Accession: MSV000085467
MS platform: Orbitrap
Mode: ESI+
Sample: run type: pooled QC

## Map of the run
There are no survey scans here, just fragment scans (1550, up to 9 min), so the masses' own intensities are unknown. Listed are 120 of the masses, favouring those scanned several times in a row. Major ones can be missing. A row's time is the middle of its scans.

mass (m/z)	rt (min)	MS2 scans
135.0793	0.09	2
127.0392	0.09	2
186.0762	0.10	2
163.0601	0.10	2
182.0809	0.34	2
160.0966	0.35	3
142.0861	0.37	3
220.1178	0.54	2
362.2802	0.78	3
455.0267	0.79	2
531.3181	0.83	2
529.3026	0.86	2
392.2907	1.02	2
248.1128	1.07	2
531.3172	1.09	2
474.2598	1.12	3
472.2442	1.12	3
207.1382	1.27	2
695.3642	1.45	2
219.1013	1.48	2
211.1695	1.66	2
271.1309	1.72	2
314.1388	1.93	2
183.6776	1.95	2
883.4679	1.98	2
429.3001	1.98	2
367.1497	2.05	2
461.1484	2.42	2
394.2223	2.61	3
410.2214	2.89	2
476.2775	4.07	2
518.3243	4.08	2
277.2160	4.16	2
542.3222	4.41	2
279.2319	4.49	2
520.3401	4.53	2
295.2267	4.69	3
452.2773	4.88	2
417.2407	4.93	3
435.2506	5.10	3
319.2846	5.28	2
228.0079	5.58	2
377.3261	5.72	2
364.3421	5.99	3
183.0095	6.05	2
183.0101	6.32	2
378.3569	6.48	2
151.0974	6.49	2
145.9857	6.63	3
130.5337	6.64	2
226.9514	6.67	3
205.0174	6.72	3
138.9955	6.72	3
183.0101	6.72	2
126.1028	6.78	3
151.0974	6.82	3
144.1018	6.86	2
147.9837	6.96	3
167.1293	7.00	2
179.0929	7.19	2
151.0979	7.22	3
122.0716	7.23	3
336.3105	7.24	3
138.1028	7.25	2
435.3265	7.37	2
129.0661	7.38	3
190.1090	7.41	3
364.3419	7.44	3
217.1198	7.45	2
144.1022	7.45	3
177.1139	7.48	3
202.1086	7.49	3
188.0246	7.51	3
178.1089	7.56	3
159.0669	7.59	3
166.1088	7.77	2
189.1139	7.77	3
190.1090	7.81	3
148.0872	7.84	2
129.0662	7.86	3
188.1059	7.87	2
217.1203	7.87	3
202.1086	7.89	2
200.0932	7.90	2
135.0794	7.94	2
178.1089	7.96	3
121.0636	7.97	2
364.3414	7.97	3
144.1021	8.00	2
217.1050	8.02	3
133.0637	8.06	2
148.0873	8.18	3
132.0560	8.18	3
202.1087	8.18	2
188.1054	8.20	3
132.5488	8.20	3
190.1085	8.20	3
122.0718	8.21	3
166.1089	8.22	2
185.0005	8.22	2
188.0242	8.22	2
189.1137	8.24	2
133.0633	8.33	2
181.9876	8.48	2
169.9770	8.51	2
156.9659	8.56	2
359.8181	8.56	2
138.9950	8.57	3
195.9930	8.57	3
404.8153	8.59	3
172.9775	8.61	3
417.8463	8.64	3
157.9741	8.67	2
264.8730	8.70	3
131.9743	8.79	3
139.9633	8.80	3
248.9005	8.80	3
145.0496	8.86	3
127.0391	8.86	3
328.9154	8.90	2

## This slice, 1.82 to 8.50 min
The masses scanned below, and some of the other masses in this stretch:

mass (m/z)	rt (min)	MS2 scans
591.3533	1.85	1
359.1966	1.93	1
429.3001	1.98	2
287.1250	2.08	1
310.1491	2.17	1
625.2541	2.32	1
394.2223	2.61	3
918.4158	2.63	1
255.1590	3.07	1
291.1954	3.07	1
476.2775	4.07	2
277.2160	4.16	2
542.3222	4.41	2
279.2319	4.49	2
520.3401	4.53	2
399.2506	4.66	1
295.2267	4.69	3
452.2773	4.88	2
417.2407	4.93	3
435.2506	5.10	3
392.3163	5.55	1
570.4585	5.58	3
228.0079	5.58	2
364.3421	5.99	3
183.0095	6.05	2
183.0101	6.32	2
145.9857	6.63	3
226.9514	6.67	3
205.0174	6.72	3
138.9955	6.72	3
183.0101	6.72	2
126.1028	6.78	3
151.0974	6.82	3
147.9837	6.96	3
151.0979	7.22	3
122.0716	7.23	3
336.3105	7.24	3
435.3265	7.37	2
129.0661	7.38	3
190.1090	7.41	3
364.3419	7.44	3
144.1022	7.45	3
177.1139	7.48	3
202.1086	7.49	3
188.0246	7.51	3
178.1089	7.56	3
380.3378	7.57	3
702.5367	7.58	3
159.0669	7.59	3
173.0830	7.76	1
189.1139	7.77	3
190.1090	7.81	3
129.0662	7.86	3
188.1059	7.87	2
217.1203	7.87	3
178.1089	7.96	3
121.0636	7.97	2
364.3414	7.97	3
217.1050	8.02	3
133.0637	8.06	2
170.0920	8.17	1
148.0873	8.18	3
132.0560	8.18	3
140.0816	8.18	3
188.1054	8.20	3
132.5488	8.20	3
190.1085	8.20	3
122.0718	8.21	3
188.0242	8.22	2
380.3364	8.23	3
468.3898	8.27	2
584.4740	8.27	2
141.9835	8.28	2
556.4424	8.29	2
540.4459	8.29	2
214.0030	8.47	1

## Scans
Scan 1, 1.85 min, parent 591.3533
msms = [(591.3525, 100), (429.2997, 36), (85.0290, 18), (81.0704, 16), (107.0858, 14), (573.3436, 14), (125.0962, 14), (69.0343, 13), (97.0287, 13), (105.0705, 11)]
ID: Ion formula C33H51O9+; adduct and structure open. (p = 0.95).
Peak formulas, by exact mass: 591.3525 C33H51O9+ (precursor) | 573.3436 C33H49O8+ | 429.2997 C27H41O4+ | 125.0962 C8H13O+ | 107.0858 C8H11+ | 105.0705 C8H9+ | 97.0287 C5H5O2+ | 85.0290 C4H5O2+ | 81.0704 C6H9+ | 69.0343 C4H5O+

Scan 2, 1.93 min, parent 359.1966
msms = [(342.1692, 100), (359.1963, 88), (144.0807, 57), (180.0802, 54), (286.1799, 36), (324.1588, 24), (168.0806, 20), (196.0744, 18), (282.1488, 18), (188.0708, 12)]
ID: C20H27N2O4+; most likely C20H26N2O4 as [M+H]+. No structure assigned. (p = 0.88).
Chance of each structure for C20H26N2O4 [M+H]+: O=C(O)CCCCCCCC1NC(C(=O)O)Cc2c1[nH]c1ccccc21 (in silico) 0.15 | not listed 0.85
Peak formulas, by exact mass: 359.1963 C20H27N2O4+ (precursor) | 342.1692 C20H24NO4+ | 324.1588 C20H22NO3+ | 286.1799 C18H24NO2+ | 282.1488 C18H20NO2+ | 188.0708 C11H10NO2+ | 180.0802 C13H10N+ | 168.0806 C12H10N+ | 144.0807 C10H10N+

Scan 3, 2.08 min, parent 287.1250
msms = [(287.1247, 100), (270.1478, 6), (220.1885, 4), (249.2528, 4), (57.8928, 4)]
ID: Ion formula probably C15H20NaO4+.

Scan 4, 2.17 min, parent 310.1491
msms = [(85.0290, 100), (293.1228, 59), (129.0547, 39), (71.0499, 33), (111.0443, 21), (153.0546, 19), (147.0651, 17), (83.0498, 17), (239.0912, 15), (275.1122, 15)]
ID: Ion formula probably C12H24NO8+. Another ion of the same compound would help confirm this. (p = 0.56).
Peak formulas, by exact mass: 293.1228 C12H21O8+ | 275.1122 C12H19O7+ | 239.0912 C12H15O5+ | 153.0546 C8H9O3+ | 147.0651 C6H11O4+ | 129.0547 C6H9O3+ | 111.0443 C6H7O2+ | 85.0290 C4H5O2+ | 83.0498 C5H7O+ | 71.0499 C4H7O+

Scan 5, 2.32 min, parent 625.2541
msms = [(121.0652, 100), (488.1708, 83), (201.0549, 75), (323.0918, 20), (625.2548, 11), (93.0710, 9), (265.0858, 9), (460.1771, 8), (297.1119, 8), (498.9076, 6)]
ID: C36H37N2O8+; most likely C36H36N2O8 as [M+H]+. No structure assigned. (p = 0.99).
Chance of each structure for C36H36N2O8 [M+H]+: Cannabisin D, COc1cc(C2c3cc(O)c(OC)cc3C=C(C(=O)NCCc3ccc(O)cc3)C2C(=O)NCCc2ccc(O)cc2)ccc1O 0.10 | Grossamide or its isomer, COc1cc(C2Oc3c(OC)cc(C=CC(=O)NCCc4ccc(O)cc4)cc3C2C(=O)NCCc2ccc(O)cc2)ccc1O 0.09 | Heliotropamide, COc1cc(C=C2C(=O)N(CCc3ccc(O)cc3)C(c3ccc(O)c(OC)c3)C2C(=O)NCCc2ccc(O)cc2)ccc1O 0.05 | COc1cc(C=C(C(=O)NCCc2ccc(O)cc2)C(=Cc2ccc(O)c(OC)c2)C(=O)NCCc2ccc(O)cc2)ccc1O 0.05 | COc1cc(C2c3cc(O)c(OC)cc3C(=CC(=O)NCCc3ccc(O)cc3)C2C(=O)NCCc2ccc(O)cc2)ccc1O 0.05 | not listed 0.66
Peak formulas, by exact mass: 625.2548 C36H37N2O8+ (precursor) | 488.1708 C28H26NO7+ | 460.1771 C27H26NO6+ | 323.0918 C19H15O5+ | 297.1119 C18H17O4+ | 265.0858 C17H13O3+ | 201.0549 C12H9O3+ | 121.0652 C8H9O+ | 93.0710 C7H9+

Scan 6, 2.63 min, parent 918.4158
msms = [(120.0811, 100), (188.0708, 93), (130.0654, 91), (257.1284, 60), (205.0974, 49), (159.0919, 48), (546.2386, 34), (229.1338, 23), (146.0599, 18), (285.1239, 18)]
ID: C48H56N9O10+; most likely C48H55N9O10 as [M+H]+. No structure assigned. (p = 0.75).
Peak formulas, by exact mass: 285.1239 C16H17N2O3+ | 257.1284 C15H17N2O2+ | 229.1338 C14H17N2O+ | 205.0974 C11H13N2O2+ | 188.0708 C11H10NO2+ | 159.0919 C10H11N2+ | 146.0599 C9H8NO+ | 130.0654 C9H8N+ | 120.0811 C8H10N+

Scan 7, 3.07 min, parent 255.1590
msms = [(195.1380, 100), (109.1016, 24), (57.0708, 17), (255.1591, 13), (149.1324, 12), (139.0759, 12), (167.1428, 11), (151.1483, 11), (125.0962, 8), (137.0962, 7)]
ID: C14H23O4+; most likely C14H22O4 as [M+H]+. No structure assigned. (p = 0.91).
Peak formulas, by exact mass: 255.1591 C14H23O4+ (precursor) | 195.1380 C12H19O2+ | 167.1428 C11H19O+ | 151.1483 C11H19+ | 149.1324 C11H17+ | 139.0759 C8H11O2+ | 137.0962 C9H13O+ | 125.0962 C8H13O+ | 109.1016 C8H13+ | 57.0708 C4H9+

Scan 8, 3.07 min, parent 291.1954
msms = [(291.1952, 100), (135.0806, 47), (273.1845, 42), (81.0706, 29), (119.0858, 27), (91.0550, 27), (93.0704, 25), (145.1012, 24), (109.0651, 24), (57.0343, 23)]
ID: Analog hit: FA 18:3;O | [M+H-H2O]+ | delta +13.9793 | +O -H2. (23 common, 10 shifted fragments) That gives C18H27O3+. The link is tentative.
Peak formulas, by exact mass: 291.1952 C18H27O3+ (precursor) | 273.1845 C18H25O2+ | 145.1012 C11H13+ | 135.0806 C9H11O+ | 119.0858 C9H11+ | 109.0651 C7H9O+ | 93.0704 C7H9+ | 91.0550 C7H7+ | 81.0706 C6H9+

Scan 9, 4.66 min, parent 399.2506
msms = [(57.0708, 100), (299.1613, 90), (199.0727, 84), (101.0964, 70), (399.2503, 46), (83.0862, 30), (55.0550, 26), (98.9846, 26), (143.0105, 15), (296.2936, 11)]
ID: Ion formula C18H40O7P+; adduct and structure open. (p = 1.00).
Peak formulas, by exact mass: 399.2503 C18H40O7P+ (precursor) | 299.1613 C12H28O6P+ | 199.0727 C6H16O5P+ | 143.0105 C2H8O5P+ | 101.0964 C6H13O+ | 98.9846 H4O4P+ | 83.0862 C6H11+ | 57.0708 C4H9+ | 55.0550 C4H7+

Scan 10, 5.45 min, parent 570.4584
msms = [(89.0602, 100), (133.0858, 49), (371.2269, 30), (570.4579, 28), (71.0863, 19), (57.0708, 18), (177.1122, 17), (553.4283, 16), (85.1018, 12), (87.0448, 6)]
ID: Level 3: related to the [M+NH4]+ ion of Polidocanol, CCCCCCCCCCCCOCCOCCOCCOCCOCCOCCOCCOCCOCCO, with -CH2O (-30.0106 Da). 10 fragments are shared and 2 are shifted. Likely C29H60O9, observed as [M+NH4]+. The link is tentative.
Peak formulas, by exact mass: 570.4579 C29H64NO9+ (precursor) | 177.1122 C8H17O4+ | 133.0858 C6H13O3+ | 89.0602 C4H9O2+ | 87.0448 C4H7O2+ | 85.1018 C6H13+ | 71.0863 C5H11+ | 57.0708 C4H9+

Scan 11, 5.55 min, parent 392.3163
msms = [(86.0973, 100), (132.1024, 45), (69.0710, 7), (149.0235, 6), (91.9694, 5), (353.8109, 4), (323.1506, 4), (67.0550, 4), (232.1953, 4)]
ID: C24H42NO3+; most likely C24H41NO3 as [M+H]+. No structure assigned. (p = 0.93).
Peak formulas, by exact mass: 149.0235 C8H5O3+ | 132.1024 C6H14NO2+ | 86.0973 C5H12N+ | 67.0550 C5H7+

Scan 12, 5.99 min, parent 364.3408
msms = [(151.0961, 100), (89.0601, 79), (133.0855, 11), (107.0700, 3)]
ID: [M+NH4]+ of C20H42O4; a weak lead is 2-[2-(2-tetradecoxyethoxy)ethoxy]ethanol, CCCCCCCCCCCCCCOCCOCCOCCO or something close to it. (p = 0.59).
Peak formulas, by exact mass: 151.0961 C6H15O4+

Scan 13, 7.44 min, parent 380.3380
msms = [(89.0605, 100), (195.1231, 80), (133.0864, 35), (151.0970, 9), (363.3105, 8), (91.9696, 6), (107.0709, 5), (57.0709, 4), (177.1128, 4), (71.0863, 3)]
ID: [M+NH4]+ of C20H42O5; a weak lead is 3,6,9,12-Tetraoxatetracosan-1-ol, CCCCCCCCCCCCOCCOCCOCCOCCO or something close to it. (p = 0.69).
Peak formulas, by exact mass: 363.3105 C20H43O5+ | 195.1231 C8H19O5+ | 151.0970 C6H15O4+ | 107.0709 C4H11O3+ | 57.0709 C4H9+

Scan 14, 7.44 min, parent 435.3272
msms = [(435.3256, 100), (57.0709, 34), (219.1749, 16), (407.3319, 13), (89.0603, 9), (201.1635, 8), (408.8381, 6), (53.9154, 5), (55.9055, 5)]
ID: Ion formula probably C30H43O2+. (p = 0.84).
Chance of each structure for C30H42O2 [M+H]+: CC(C)(C)C1=CC(=CC=C2C=C(C(C)(C)C)C(=O)C(C(C)(C)C)=C2)C=C(C(C)(C)C)C1=O 0.24 | 1,2-bis(3,5-ditert-butylphenyl)ethane-1,2-dione, CC(C)(C)c1cc(C(=O)C(=O)c2cc(C(C)(C)C)cc(C(C)(C)C)c2)cc(C(C)(C)C)c1 0.07 | not listed 0.69
Peak formulas, by exact mass: 435.3256 C30H43O2+ (precursor) | 407.3319 C29H43O+ | 219.1749 C15H23O+ | 201.1635 C15H21+ | 57.0709 C4H9+

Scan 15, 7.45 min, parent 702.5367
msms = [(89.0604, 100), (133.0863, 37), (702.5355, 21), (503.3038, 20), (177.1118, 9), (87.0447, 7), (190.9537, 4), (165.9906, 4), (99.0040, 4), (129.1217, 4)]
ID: C35H76NO12+; most likely C35H72O12 as [M+NH4]+. No structure assigned. (p = 0.86).
Chance of each structure for C35H72O12 [M+NH4]+: CCCCCCCCCCCCCOCCOCCOCCOCCOCCOCCOCCOCCOCCOCCOCCO 0.46 | CC(C)CCCCCCCCCCOCCOCCOCCOCCOCCOCCOCCOCCOCCOCCOCCO 0.04 | not listed 0.50
Peak formulas, by exact mass: 702.5355 C35H76NO12+ (precursor) | 177.1118 C8H17O4+ | 133.0863 C6H13O3+ | 89.0604 C4H9O2+ | 87.0447 C4H7O2+

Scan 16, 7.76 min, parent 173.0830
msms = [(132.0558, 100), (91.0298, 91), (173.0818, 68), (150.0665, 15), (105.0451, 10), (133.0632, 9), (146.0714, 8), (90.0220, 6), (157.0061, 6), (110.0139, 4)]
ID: Ion formula C9H9N4+; adduct and structure open. (p = 0.96).
Peak formulas, by exact mass: 173.0818 C9H9N4+ (precursor) | 146.0714 C8H8N3+ | 132.0558 C7H6N3+ | 105.0451 C6H5N2+ | 91.0298 C5H3N2+

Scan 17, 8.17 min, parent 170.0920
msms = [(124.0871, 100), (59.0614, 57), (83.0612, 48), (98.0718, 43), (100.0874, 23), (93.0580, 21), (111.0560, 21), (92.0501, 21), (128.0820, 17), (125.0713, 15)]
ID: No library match. No confident formula. Mass differences fit C2H2O to 128.0820, CH3NO to 125.0713, CH2O2 to 124.0871. Fragments with one fitting formula: 128.0820 C5H10N3O+, 125.0713 C6H9N2O+, 124.0871 C6H10N3+, 111.0560 C5H7N2O+, 92.0501 C6H6N+, 83.0612 C4H7N2+.

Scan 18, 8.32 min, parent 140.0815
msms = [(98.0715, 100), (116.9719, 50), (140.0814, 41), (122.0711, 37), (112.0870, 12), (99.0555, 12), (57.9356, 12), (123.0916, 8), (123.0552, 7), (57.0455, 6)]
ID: C6H10N3O+; most likely C6H9N3O as [M+H]+. No structure assigned. (p = 0.83).
Peak formulas, by exact mass: 140.0814 C6H10N3O+ (precursor) | 123.0552 C6H7N2O+ | 122.0711 C6H8N3+ | 112.0870 C5H10N3+ | 99.0555 C4H7N2O+ | 98.0715 C4H8N3+ | 57.0455 C2H5N2+

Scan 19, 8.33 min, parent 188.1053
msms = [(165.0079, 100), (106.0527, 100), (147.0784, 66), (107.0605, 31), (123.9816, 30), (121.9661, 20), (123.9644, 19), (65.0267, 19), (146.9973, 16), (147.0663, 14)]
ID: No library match. No confident formula.

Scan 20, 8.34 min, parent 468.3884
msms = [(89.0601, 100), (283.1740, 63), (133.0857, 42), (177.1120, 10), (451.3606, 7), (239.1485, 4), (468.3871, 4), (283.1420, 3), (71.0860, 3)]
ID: C24H54NO7+; most likely C24H50O7 as [M+NH4]+. No structure assigned. (p = 0.84).
Chance of each structure for C24H50O7 [M+NH4]+: Hexaethylene glycol monododecyl ether, CCCCCCCCCCCCOCCOCCOCCOCCOCCOCCO 0.38 | CCCCCCCCCCC(C)OCCOCCOCCOCCOCCOCCO (in silico) 0.05 | not listed 0.57
Peak formulas, by exact mass: 468.3871 C24H54NO7+ (precursor) | 239.1485 C10H23O6+

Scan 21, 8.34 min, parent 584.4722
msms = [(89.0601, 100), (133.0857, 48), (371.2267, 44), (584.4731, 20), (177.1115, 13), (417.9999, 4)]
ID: [M+NH4]+ of C30H62O9; a weak lead is CCCCCCCCCCCCCCOCCOCCOCCOCCOCCOCCOCCOCCO or something close to it. (p = 0.60).
Peak formulas, by exact mass: 584.4731 C30H66NO9+ (precursor) | 371.2267 C16H35O9+ | 177.1115 C8H17O4+ | 133.0857 C6H13O3+ | 89.0601 C4H9O2+

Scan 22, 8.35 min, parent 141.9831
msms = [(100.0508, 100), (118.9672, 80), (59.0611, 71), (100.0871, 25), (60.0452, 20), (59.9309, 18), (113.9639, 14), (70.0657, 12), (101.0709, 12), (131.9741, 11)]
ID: Reads as inorganic or metal-containing ion. A better scan would help confirm this. (p = 0.73)

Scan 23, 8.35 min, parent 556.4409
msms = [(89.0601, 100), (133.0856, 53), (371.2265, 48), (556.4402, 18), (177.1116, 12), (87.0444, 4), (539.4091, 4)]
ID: [M+NH4]+ of C28H58O9; probably Octaethylene glycol monododecyl ether, CCCCCCCCCCCCOCCOCCOCCOCCOCCOCCOCCOCCO or a near isomer. (p = 0.75).
Peak formulas, by exact mass: 556.4402 C28H62NO9+ (precursor) | 371.2265 C16H35O9+ | 177.1116 C8H17O4+ | 133.0856 C6H13O3+ | 89.0601 C4H9O2+ | 87.0444 C4H7O2+

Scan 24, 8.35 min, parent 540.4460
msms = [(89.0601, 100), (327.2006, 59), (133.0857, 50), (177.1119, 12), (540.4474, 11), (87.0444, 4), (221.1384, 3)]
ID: [M+NH4]+ of C28H58O8; a weak lead is CCCCCCCCCCCCCCOCCOCCOCCOCCOCCOCCOCCO or something close to it. (p = 0.61). Class: Organooxygen compounds.
Peak formulas, by exact mass: 540.4474 C28H62NO8+ (precursor) | 327.2006 C14H31O8+ | 87.0444 C4H7O2+

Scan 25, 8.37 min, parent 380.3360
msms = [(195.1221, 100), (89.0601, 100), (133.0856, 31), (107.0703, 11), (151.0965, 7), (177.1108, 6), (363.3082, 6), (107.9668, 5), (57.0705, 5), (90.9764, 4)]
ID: [M+NH4]+ of C20H42O5; a weak lead is 3,6,9,12-Tetraoxatetracosan-1-ol, CCCCCCCCCCCCOCCOCCOCCOCCO or something close to it. (p = 0.69).
Peak formulas, by exact mass: 195.1221 C8H19O5+ | 151.0965 C6H15O4+ | 107.0703 C4H11O3+ | 57.0705 C4H9+

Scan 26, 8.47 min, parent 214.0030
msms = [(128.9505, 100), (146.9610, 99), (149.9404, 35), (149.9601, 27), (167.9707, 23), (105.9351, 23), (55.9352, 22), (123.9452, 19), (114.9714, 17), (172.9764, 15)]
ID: Reads as inorganic or metal-containing ion. (p = 0.80)

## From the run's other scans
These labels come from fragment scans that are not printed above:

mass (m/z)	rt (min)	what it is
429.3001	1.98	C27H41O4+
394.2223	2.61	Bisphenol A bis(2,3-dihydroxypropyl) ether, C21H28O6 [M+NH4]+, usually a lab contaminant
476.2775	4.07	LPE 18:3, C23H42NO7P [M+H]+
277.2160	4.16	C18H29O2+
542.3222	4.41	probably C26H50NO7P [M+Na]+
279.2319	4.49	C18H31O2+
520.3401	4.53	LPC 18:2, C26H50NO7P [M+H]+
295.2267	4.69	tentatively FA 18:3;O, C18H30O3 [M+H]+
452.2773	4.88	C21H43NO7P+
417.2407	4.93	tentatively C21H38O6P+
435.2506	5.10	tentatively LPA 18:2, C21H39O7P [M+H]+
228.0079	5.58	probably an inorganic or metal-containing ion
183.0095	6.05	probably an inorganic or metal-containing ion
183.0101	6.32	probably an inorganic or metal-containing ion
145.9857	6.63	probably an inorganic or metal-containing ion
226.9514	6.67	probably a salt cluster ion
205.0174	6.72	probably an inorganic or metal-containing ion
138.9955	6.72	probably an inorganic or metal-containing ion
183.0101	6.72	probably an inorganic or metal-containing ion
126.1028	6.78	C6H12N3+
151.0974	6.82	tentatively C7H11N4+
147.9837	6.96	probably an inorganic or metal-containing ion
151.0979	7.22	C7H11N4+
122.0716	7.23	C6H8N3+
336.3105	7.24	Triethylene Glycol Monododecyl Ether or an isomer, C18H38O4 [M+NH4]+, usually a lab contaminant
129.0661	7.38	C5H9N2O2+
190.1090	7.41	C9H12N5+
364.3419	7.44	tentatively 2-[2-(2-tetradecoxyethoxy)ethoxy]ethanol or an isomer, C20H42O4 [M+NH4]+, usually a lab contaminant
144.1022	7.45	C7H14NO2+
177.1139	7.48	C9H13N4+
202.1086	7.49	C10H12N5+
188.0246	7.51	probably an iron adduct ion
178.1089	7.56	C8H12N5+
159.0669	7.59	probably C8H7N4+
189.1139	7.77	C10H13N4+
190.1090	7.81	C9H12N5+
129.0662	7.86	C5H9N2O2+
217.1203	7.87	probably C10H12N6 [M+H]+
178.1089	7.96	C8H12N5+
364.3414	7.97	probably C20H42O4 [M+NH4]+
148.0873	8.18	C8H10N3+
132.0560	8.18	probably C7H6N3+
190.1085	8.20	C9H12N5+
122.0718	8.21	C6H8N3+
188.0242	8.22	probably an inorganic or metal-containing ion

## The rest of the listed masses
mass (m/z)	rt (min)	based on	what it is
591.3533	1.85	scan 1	C33H51O9+
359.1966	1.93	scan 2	probably C20H26N2O4 [M+H]+
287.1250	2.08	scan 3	tentatively C15H20NaO4+
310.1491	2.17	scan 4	tentatively C12H24NO8+
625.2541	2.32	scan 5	probably C36H36N2O8 [M+H]+
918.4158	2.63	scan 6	probably C48H55N9O10 [M+H]+
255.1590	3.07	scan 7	probably C14H22O4 [M+H]+
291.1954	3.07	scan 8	C18H27O3+
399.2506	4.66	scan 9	C18H40O7P+
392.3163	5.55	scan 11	probably C24H41NO3 [M+H]+
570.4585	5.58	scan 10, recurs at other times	probably C29H60O9 [M+NH4]+ (perhaps background, or a peak's tail)
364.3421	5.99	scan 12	tentatively 2-[2-(2-tetradecoxyethoxy)ethoxy]ethanol or an isomer, C20H42O4 [M+NH4]+, usually a lab contaminant
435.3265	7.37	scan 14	tentatively C30H43O2+
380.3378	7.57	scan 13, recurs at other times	tentatively 3,6,9,12-Tetraoxatetracosan-1-ol or an isomer, C20H42O5 [M+NH4]+, usually a lab contaminant (perhaps background, or a peak's tail)
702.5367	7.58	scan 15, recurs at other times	probably C35H72O12 [M+NH4]+ (perhaps background, or a peak's tail)
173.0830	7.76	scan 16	C9H9N4+
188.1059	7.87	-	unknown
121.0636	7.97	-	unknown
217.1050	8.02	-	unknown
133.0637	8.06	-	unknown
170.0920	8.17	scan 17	unknown
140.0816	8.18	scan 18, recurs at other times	probably C6H9N3O [M+H]+ (perhaps background, or a peak's tail)
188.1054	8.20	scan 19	unknown
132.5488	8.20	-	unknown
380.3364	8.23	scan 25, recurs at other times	tentatively 3,6,9,12-Tetraoxatetracosan-1-ol or an isomer, C20H42O5 [M+NH4]+, usually a lab contaminant (perhaps background, or a peak's tail)
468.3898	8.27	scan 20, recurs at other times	probably C24H50O7 [M+NH4]+ (perhaps background, or a peak's tail)
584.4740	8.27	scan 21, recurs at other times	tentatively CCCCCCCCCCCCCCOCCOCCOCCOCCOCCOCCOCCOCCO or an isomer, C30H62O9 [M+NH4]+, usually a lab contaminant (perhaps background, or a peak's tail)
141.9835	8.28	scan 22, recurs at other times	probably an inorganic or metal-containing ion (perhaps background, or a peak's tail)
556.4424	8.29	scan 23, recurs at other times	likely Octaethylene glycol monododecyl ether or an isomer, C28H58O9 [M+NH4]+, usually a lab contaminant (perhaps background, or a peak's tail)
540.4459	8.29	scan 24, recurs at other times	tentatively CCCCCCCCCCCCCCOCCOCCOCCOCCOCCOCCOCCO or an isomer, C28H58O8 [M+NH4]+, usually a lab contaminant (perhaps background, or a peak's tail)
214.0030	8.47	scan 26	probably an inorganic or metal-containing ion